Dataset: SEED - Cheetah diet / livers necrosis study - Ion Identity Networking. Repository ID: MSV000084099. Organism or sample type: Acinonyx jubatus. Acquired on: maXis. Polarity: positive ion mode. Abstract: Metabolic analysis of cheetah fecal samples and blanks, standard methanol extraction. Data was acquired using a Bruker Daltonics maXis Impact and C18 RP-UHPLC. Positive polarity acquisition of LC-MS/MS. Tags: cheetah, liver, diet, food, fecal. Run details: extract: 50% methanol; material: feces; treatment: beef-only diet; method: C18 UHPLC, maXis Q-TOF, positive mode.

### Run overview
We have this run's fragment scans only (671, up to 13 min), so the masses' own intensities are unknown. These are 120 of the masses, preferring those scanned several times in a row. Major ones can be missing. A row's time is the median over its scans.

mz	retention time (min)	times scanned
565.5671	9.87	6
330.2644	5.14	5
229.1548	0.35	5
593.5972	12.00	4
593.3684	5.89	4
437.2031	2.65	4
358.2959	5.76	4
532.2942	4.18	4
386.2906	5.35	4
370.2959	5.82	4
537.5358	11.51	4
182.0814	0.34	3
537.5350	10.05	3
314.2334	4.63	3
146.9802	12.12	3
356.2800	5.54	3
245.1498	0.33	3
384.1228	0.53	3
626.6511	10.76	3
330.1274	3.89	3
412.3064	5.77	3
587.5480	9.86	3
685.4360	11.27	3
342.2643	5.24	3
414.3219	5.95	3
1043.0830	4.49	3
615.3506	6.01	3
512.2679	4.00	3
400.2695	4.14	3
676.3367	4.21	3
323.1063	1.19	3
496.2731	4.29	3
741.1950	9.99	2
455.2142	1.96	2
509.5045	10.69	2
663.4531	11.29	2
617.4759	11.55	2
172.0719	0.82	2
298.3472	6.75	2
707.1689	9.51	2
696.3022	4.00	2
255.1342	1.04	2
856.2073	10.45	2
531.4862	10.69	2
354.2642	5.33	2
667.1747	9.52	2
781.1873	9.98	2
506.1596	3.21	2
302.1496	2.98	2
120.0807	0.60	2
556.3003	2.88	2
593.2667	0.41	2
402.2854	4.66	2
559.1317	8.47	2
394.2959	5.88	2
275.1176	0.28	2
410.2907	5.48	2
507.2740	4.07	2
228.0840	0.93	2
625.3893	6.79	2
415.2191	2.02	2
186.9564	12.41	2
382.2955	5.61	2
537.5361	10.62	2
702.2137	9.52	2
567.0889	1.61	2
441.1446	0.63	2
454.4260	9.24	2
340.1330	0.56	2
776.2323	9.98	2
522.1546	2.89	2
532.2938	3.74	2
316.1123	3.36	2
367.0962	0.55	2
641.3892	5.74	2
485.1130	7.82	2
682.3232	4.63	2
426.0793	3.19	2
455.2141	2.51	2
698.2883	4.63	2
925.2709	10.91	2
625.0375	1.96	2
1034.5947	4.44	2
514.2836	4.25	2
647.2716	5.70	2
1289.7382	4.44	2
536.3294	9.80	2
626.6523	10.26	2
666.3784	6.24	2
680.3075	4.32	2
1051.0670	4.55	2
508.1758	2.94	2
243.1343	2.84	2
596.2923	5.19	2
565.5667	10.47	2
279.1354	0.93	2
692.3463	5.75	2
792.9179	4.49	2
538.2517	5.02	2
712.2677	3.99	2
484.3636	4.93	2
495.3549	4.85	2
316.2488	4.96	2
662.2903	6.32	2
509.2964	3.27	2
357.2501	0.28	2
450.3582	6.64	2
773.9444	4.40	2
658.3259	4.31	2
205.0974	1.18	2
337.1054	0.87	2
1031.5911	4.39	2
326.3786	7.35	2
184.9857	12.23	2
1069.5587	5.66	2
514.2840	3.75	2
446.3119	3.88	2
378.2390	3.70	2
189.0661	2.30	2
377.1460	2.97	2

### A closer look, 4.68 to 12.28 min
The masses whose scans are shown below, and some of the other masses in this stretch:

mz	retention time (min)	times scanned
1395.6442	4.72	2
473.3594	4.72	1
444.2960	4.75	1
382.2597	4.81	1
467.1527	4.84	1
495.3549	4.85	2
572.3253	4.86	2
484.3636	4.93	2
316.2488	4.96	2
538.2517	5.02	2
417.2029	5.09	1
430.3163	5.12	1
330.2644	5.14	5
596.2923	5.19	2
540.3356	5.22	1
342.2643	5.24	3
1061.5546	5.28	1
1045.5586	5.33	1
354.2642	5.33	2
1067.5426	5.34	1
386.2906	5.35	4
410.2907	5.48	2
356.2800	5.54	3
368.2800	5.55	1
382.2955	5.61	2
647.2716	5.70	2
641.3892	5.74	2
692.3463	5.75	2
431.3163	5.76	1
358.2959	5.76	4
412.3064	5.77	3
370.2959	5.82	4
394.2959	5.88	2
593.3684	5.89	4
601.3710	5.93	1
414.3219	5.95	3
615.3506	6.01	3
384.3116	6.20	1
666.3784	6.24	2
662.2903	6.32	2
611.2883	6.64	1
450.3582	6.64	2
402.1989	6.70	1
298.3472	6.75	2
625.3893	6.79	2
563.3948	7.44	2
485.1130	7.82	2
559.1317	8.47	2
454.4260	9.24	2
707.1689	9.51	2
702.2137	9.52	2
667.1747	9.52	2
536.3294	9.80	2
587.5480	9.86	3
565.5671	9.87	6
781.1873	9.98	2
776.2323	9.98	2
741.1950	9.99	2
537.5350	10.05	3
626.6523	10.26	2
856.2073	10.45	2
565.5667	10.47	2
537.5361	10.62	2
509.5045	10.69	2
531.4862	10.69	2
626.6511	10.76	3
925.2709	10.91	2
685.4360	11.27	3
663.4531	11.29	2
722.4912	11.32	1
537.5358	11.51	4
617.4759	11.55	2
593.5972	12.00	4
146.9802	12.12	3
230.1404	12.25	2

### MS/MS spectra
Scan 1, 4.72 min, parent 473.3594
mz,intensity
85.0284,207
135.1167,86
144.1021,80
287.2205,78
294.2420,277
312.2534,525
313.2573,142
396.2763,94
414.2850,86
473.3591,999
Ion C25H49N2O6+, likely [M+H]+ of C25H48N2O6; structure open.
Assigned peaks:
- 473.3591 precursor
- 414.2850 C22H40NO6+ (C3H9N lost)
- 312.2534 C18H34NO3+
- 294.2420 C18H32NO2+
- 287.2205 C16H31O4+
- 144.1021 C7H14NO2+
- 135.1167 C10H15+
- 85.0284 C4H5O2+
Structure candidates for C25H48N2O6 [M+H]+, most likely first:
- C[N+](C)(C)CC(CC(=O)[O-])OC(=O)CCCCCCCCCCCCCCC(=O)NCCO (in silico) (0.16)
- something else (0.84)

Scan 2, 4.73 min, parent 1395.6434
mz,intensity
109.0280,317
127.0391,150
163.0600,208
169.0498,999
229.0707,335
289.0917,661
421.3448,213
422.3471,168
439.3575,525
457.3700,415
By mass alone: 127.0391 C6H7O3+. No confident formula. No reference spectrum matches.

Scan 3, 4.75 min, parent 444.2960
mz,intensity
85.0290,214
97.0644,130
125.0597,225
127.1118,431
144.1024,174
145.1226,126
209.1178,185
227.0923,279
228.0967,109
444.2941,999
Ion formula probably C23H42NO7+.
Assigned peaks:
- 444.2941 precursor
- 209.1178 C12H17O3+
- 145.1226 C8H17O2+
- 144.1024 C7H14NO2+
- 127.1118 C8H15O+
- 125.0597 C7H9O2+
- 97.0644 C6H9O+
- 85.0290 C4H5O2+

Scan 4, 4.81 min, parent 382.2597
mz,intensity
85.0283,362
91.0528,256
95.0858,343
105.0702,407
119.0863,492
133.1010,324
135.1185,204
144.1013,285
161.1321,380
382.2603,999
Level 3: CAR 14:3;O | C21H35NO5 | [M+H]+.
Assigned peaks:
- 382.2603 precursor
- 161.1321 C12H17+
- 144.1013 C7H14NO2+
- 133.1010 C10H13+
- 119.0863 C9H11+
- 105.0702 C8H9+
- 95.0858 C7H11+
- 85.0283 C4H5O2+

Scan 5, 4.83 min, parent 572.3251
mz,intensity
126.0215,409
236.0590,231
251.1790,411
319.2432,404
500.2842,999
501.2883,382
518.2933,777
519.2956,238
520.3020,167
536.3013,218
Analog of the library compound (CC(CCC(O)C(C)C(=O)NCCS(=O)(=O)O)C1CCC2C3C(O)CC4CC(O)CCC4(C)C3CC(O)C12C); mass difference -2.0157, -H2. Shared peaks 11, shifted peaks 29. So [M+H]+ of C29H49NO8S. Suggests two fewer hydrogens (one more ring or double bond).
Assigned peaks:
- 536.3013 C29H46NO6S+ (2 H2O lost)
- 518.2933 C29H44NO5S+ (3 H2O lost)
- 500.2842 C29H42NO4S+
- 251.1790 C19H23+
- 236.0590 C8H14NO5S+
- 126.0215 C2H8NO3S+

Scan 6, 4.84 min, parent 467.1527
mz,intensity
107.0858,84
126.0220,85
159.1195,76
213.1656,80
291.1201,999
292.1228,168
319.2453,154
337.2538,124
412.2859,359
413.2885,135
Ion C20H28NaO11+, likely [M+Na]+ of C20H28O11; structure open.
Assigned peaks:
- 291.1201 C14H20NaO5+
- 107.0858 C8H11+
Structure candidates for C20H28O11 [M+Na]+, most likely first:
- CC12CCC(C(=O)OC3OC(C(=O)O)C(O)C(O)C3O)C(CCC(=O)O)C1CCC2=O (0.23)
- something else (0.77)

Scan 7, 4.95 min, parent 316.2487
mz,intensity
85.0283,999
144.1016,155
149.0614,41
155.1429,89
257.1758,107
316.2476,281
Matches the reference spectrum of CAR 10:0: C17H33NO4, ion [M+H]+.
Assigned peaks:
- 316.2476 precursor
- 257.1758 C14H25O4+ (C3H9N lost)
- 155.1429 C10H19O+
- 144.1016 C7H14NO2+
- 85.0283 C4H5O2+

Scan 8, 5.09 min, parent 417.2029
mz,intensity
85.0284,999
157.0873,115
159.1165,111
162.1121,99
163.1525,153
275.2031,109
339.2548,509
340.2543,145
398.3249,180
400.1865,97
By mass alone: 159.1165 C12H15+, 85.0284 C4H5O2+. No confident formula. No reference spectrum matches.

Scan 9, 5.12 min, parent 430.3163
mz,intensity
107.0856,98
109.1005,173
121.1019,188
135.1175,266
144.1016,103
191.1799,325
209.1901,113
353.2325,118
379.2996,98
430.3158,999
Composition C23H44NO6+; not identified further.
Assigned peaks:
- 430.3158 precursor
- 353.2325 C20H33O5+
- 209.1901 C14H25O+
- 191.1799 C14H23+
- 144.1016 C7H14NO2+
- 135.1175 C10H15+
- 121.1019 C9H13+
- 109.1005 C8H13+
- 107.0856 C8H11+

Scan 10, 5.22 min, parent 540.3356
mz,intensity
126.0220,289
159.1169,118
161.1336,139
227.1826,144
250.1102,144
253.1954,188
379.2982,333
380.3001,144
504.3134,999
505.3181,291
Composition C29H50NO6S+; not identified further. Class: Steroids and steroid derivatives.
Assigned peaks:
- 504.3134 C29H46NO4S+ (2 H2O lost)
- 379.2982 C27H39O+
- 253.1954 C19H25+
- 250.1102 C10H20NO4S+
- 227.1826 C14H27S+
- 159.1169 C12H15+
- 126.0220 C2H8NO3S+
Structure candidates for C29H51NO7S [M+H-H2O]+, most likely first:
- CC(CCCC(C)C1CCC2C3C(O)CC4CC(O)CCC4(C)C3CC(O)C12C)C(=O)NCCS(=O)(=O)O (0.30)
- CC(CCCC(C)C1CCC2C3C(O)CC4CC(O)CC(O)C4(C)C3CCC12C)C(=O)NCCS(=O)(=O)O (0.03)
- something else (0.67)

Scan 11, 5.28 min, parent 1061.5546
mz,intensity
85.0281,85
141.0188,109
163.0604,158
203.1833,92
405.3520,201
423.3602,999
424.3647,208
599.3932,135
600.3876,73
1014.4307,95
Ion C52H85O22+, likely [M+H]+ of C52H84O22; structure open.
Assigned peaks:
- 599.3932 C36H55O7+
- 423.3602 C30H47O+
- 405.3520 C30H45+
- 163.0604 C6H11O5+
- 141.0188 C6H5O4+
- 85.0281 C4H5O2+

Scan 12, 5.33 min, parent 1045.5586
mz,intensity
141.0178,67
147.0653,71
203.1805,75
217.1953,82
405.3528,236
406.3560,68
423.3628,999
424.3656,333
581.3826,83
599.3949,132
Ion C52H85O21+, likely [M+H]+ of C52H84O21; structure open.
Assigned peaks:
- 599.3949 C36H55O7+
- 581.3826 C36H53O6+
- 423.3628 C30H47O+
- 405.3528 C30H45+
- 217.1953 C16H25+
- 147.0653 C6H11O4+
- 141.0178 C6H5O4+
Structure candidates for C52H84O21 [M+H]+, most likely first:
- CC1OC(OC2C(OC3C(OC4CCC5(C)C(CCC6(C)C5CC=C5C7CC(C)(C)CC(OC8OCC(O)C(O)C8O)C7(C)CCC56C)C4(C)CO)OC(C(=O)O)C(O)C3O)OCC(O)C2O)C(O)C(O)C1O (0.18)
- something else (0.82)

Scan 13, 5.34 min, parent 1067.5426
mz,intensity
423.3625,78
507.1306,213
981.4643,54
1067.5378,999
Appears at about the same time as scan 12, and together they fit one molecule, C52H84O21, as [M+H]+ there and [M+Na]+ here. That would make the ion C52H84NaO21+.
Assigned peaks:
- 1067.5378 precursor
- 507.1306 C18H28NaO15+
- 423.3625 C30H47O+

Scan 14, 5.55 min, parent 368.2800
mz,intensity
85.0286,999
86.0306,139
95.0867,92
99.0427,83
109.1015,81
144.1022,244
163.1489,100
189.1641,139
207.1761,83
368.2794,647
Composition C21H38NO4+; not identified further. Class: Fatty Acyls.
Assigned peaks:
- 368.2794 precursor
- 189.1641 C14H21+
- 163.1489 C12H19+
- 144.1022 C7H14NO2+
- 109.1015 C8H13+
- 85.0286 C4H5O2+

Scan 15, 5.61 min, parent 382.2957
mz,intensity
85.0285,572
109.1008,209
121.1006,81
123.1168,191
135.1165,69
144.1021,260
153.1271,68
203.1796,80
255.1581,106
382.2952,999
Composition C22H40NO4+; not identified further.
Assigned peaks:
- 382.2952 precursor
- 255.1581 C14H23O4+
- 203.1796 C15H23+
- 153.1271 C10H17O+
- 144.1021 C7H14NO2+
- 135.1165 C10H15+
- 123.1168 C9H15+
- 121.1006 C9H13+
- 109.1008 C8H13+
- 85.0285 C4H5O2+

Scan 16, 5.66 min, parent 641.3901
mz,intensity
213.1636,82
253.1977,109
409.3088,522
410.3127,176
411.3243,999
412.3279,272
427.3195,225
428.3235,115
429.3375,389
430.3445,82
Ion C34H57O11+, likely [M+H]+ of C34H56O11; structure open. Class: Steroids and steroid derivatives.
Assigned peaks:
- 429.3375 C28H45O3+
- 427.3195 C28H43O3+
- 411.3243 C28H43O2+
- 213.1636 C16H21+

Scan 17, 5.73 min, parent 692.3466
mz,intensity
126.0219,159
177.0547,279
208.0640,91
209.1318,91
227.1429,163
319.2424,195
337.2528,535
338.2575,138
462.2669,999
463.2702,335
Ion C36H54NO10S+, likely [M+H]+ of C36H53NO10S; structure open. Class: Steroids and steroid derivatives.
Assigned peaks:
- 462.2669 C26H40NO4S+
- 337.2528 C24H33O+
- 319.2424 C24H31+
- 227.1429 C16H19O+
- 209.1318 C16H17+
- 208.0640 C7H14NO4S+
- 177.0547 C10H9O3+
- 126.0219 C2H8NO3S+
Structure candidates for C36H53NO10S [M+H]+, most likely first:
- COc1cc(C=CC(=O)OC2CCC3(C)C(C2)CC(O)C2C3CC(O)C3(C)C(C(C)CCC(=O)NCCS(=O)(=O)O)CCC23)ccc1O (in silico) (0.17)
- something else (0.83)

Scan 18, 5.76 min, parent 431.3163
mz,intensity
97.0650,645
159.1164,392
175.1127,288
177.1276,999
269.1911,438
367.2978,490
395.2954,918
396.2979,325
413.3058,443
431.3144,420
[M+H]+ of C27H42O4; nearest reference C1C2=CC(=O)CCC2(C)C2CCC3(C)C(C(C)CCCC(C)C(=O)O)CCC3C2C1O, or a close isomer. The spectrum does not separate it from CC(CCCC(C)C1CCC2C3C(O)C=C4CC(=O)CCC4(C)C3CCC12C)C(=O)O. Belongs to Steroids and steroid derivatives.
Assigned peaks:
- 431.3144 precursor
- 413.3058 C27H41O3+ (H2O lost)
- 395.2954 C27H39O2+ (2 H2O lost)
- 367.2978 C26H39O+ (CH2O2 + H2O lost)
- 269.1911 C19H25O+
- 177.1276 C12H17O+
- 159.1164 C12H15+
- 97.0650 C6H9O+

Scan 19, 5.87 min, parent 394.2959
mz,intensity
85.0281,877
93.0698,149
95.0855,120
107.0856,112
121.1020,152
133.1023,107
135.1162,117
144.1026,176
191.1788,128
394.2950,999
Composition C23H40NO4+; not identified further. Class: Fatty Acyls.
Assigned peaks:
- 394.2950 precursor
- 191.1788 C14H23+
- 144.1026 C7H14NO2+
- 135.1162 C10H15+
- 121.1020 C9H13+
- 107.0856 C8H11+
- 95.0855 C7H11+
- 93.0698 C7H9+
- 85.0281 C4H5O2+

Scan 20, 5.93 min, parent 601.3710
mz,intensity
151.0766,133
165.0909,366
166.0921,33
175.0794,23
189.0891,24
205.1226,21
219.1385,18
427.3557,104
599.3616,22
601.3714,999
Ion C33H54NaO8+, likely [M+Na]+ of C33H54O8; structure open. Class: Steroids and steroid derivatives. Another ion of the same compound would help confirm this.
Assigned peaks:
- 601.3714 precursor
- 219.1385 C14H19O2+
- 205.1226 C13H17O2+
- 189.0891 C10H14NaO2+
- 165.0909 C10H13O2+

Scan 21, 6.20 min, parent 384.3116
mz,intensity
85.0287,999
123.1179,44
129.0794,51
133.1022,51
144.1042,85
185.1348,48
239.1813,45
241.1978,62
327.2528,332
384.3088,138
Likely the lipid CAR 15:1 (C22H42NO4, [M]+). This scan alone may not settle the call.
Assigned peaks:
- 384.3088 precursor
- 327.2528 C19H35O4+ (C3H7N lost)
- 85.0287 C4H5O2+

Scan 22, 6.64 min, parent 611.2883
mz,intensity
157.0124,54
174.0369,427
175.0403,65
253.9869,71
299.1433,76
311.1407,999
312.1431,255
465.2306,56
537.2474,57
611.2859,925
Ion C35H39N4O6+, likely [M+H]+ of C35H38N4O6; structure open. Class: Tetrapyrroles and derivatives.
Assigned peaks:
- 611.2859 precursor
- 537.2474 C32H33N4O4+ (C3H6O2 lost)
- 465.2306 C34H29N2+
- 311.1407 C21H17N3+•
- 299.1433 C22H19O+
- 157.0124 C6H5O5+

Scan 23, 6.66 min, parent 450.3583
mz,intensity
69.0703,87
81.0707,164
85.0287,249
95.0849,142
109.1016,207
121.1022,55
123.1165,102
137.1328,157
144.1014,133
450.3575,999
CAR 20:3, C27H47NO4, [M+H]+; acylcarnitine by its class-specific fragments.
Assigned peaks:
- 450.3575 precursor
- 144.1014 C7H14NO2+
- 137.1328 C10H17+
- 123.1165 C9H15+
- 109.1016 C8H13+
- 95.0849 C7H11+
- 85.0287 C4H5O2+
- 81.0707 C6H9+
- 69.0703 C5H9+

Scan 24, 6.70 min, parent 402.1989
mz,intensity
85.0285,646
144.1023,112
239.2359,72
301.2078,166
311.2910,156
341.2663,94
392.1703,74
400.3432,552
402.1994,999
By mass alone: 144.1023 C7H14NO2+, 85.0285 C4H5O2+. No confident formula. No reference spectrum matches.

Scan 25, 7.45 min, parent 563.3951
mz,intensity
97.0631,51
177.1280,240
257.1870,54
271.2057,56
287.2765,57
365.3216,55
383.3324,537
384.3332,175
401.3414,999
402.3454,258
Ion C33H55O7+, likely [M+H]+ of C33H54O7; structure open. Class: Steroids and steroid derivatives.
Assigned peaks:
- 401.3414 C27H45O2+
- 365.3216 C27H41+
- 271.2057 C19H27O+
- 177.1280 C12H17O+

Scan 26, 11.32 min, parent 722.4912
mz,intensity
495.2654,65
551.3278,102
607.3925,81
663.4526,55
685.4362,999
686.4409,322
No confident formula. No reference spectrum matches.

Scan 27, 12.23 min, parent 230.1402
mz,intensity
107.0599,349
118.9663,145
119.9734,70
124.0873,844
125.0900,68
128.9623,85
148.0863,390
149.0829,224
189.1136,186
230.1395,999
Composition C12H16N5+; not identified further.
Assigned peaks:
- 230.1395 precursor
- 189.1136 C10H13N4+ (C2H3N lost)
- 149.0829 C7H9N4+ (C5H7N lost)
- 148.0863 C8H10N3+ (C4H6N2 lost)
- 124.0873 C6H10N3+
- 107.0599 C6H7N2+

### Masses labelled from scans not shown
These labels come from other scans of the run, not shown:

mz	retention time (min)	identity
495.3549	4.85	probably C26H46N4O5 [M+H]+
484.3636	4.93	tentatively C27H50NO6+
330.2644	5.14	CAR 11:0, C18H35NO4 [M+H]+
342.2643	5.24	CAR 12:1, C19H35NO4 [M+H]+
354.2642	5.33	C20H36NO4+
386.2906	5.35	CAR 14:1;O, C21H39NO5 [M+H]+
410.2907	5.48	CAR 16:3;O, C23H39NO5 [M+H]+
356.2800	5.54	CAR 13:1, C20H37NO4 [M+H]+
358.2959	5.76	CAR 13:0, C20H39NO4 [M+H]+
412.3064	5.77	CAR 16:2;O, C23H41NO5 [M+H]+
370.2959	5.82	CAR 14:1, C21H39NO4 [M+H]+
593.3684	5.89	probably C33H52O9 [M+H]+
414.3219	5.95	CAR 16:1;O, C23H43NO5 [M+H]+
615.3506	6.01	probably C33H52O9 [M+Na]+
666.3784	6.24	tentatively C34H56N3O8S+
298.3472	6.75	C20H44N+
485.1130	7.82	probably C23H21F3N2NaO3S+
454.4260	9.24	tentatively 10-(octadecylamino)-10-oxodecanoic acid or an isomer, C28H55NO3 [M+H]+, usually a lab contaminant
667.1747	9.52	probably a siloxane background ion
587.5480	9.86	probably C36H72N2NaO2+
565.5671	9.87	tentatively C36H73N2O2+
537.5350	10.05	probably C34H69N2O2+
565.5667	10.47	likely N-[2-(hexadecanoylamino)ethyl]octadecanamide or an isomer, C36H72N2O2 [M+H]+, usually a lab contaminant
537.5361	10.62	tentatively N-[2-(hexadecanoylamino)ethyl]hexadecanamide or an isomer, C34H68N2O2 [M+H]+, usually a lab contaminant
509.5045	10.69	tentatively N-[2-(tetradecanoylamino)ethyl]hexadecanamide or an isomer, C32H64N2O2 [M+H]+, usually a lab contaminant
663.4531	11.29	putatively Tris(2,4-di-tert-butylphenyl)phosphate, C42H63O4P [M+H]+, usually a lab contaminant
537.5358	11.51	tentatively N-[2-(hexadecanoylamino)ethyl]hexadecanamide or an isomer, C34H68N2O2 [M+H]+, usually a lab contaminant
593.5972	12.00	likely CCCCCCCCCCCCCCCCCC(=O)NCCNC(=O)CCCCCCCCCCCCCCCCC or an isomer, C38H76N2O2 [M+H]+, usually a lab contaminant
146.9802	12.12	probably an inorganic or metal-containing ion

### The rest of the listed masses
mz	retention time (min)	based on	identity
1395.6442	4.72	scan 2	not assigned
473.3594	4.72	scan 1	probably C25H48N2O6 [M+H]+
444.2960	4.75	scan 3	tentatively C23H42NO7+
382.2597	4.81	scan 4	CAR 14:3;O, C21H35NO5 [M+H]+
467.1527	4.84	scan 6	probably C20H28O11 [M+Na]+
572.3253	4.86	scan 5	probably C29H49NO8S [M+H]+
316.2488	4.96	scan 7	putatively CAR 10:0, C17H33NO4 [M+H]+
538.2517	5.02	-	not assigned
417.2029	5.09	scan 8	not assigned
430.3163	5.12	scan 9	C23H44NO6+
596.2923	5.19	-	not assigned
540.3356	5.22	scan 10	C29H50NO6S+
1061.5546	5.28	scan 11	probably C52H84O22 [M+H]+
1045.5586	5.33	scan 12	probably C52H84O21 [M+H]+
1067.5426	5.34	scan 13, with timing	probably [M+Na]+ of the molecule that gives 1045.5586 (C52H84O21)
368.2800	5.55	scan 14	C21H38NO4+
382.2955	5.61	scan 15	C22H40NO4+
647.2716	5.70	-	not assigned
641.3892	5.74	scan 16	probably C34H56O11 [M+H]+
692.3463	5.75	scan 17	probably C36H53NO10S [M+H]+
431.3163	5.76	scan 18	tentatively CC(CCCC(C)C1CCC2C3C(O)CC4=CC(=O)CCC4(C)C3CCC12C)C(=O)O or an isomer, C27H42O4 [M+H]+
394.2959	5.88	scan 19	C23H40NO4+
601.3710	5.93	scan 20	probably C33H54O8 [M+Na]+
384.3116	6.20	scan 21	likely CAR 15:1, C22H42NO4 [M]+
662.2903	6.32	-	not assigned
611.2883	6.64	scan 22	probably C35H38N4O6 [M+H]+
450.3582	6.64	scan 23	CAR 20:3, C27H47NO4 [M+H]+
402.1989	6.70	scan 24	not assigned
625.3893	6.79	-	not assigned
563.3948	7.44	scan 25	probably C33H54O7 [M+H]+
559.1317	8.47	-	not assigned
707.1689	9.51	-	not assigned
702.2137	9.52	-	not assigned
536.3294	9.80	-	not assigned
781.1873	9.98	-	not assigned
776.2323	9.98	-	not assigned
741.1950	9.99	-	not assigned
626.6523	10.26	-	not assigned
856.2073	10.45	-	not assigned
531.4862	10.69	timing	probably [M+Na]+ of the molecule that gives 509.5045 (C32H64N2O2), usually a lab contaminant
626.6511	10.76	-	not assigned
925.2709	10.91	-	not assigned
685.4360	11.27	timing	probably [M+Na]+ of the molecule that gives 663.4531 (putatively Tris(2,4-di-tert-butylphenyl)phosphate), usually a lab contaminant
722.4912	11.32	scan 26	not assigned
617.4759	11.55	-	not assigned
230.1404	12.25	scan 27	C12H16N5+

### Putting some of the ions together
- At 5.33 min, 2 masses probably come from one molecule, C52H84O21: 1045.5586 [M+H]+ and 1067.5426 [M+Na]+.
- At 10.69 min, 2 masses probably come from one molecule, tentatively N-[2-(tetradecanoylamino)ethyl]hexadecanamide or an isomer (C32H64N2O2), usually a lab contaminant: 509.5045 [M+H]+ and 531.4862 [M+Na]+.
- At 11.29 min, 2 masses probably come from one molecule, putatively Tris(2,4-di-tert-butylphenyl)phosphate (C42H63O4P), usually a lab contaminant: 663.4531 [M+H]+ and 685.4360 [M+Na]+.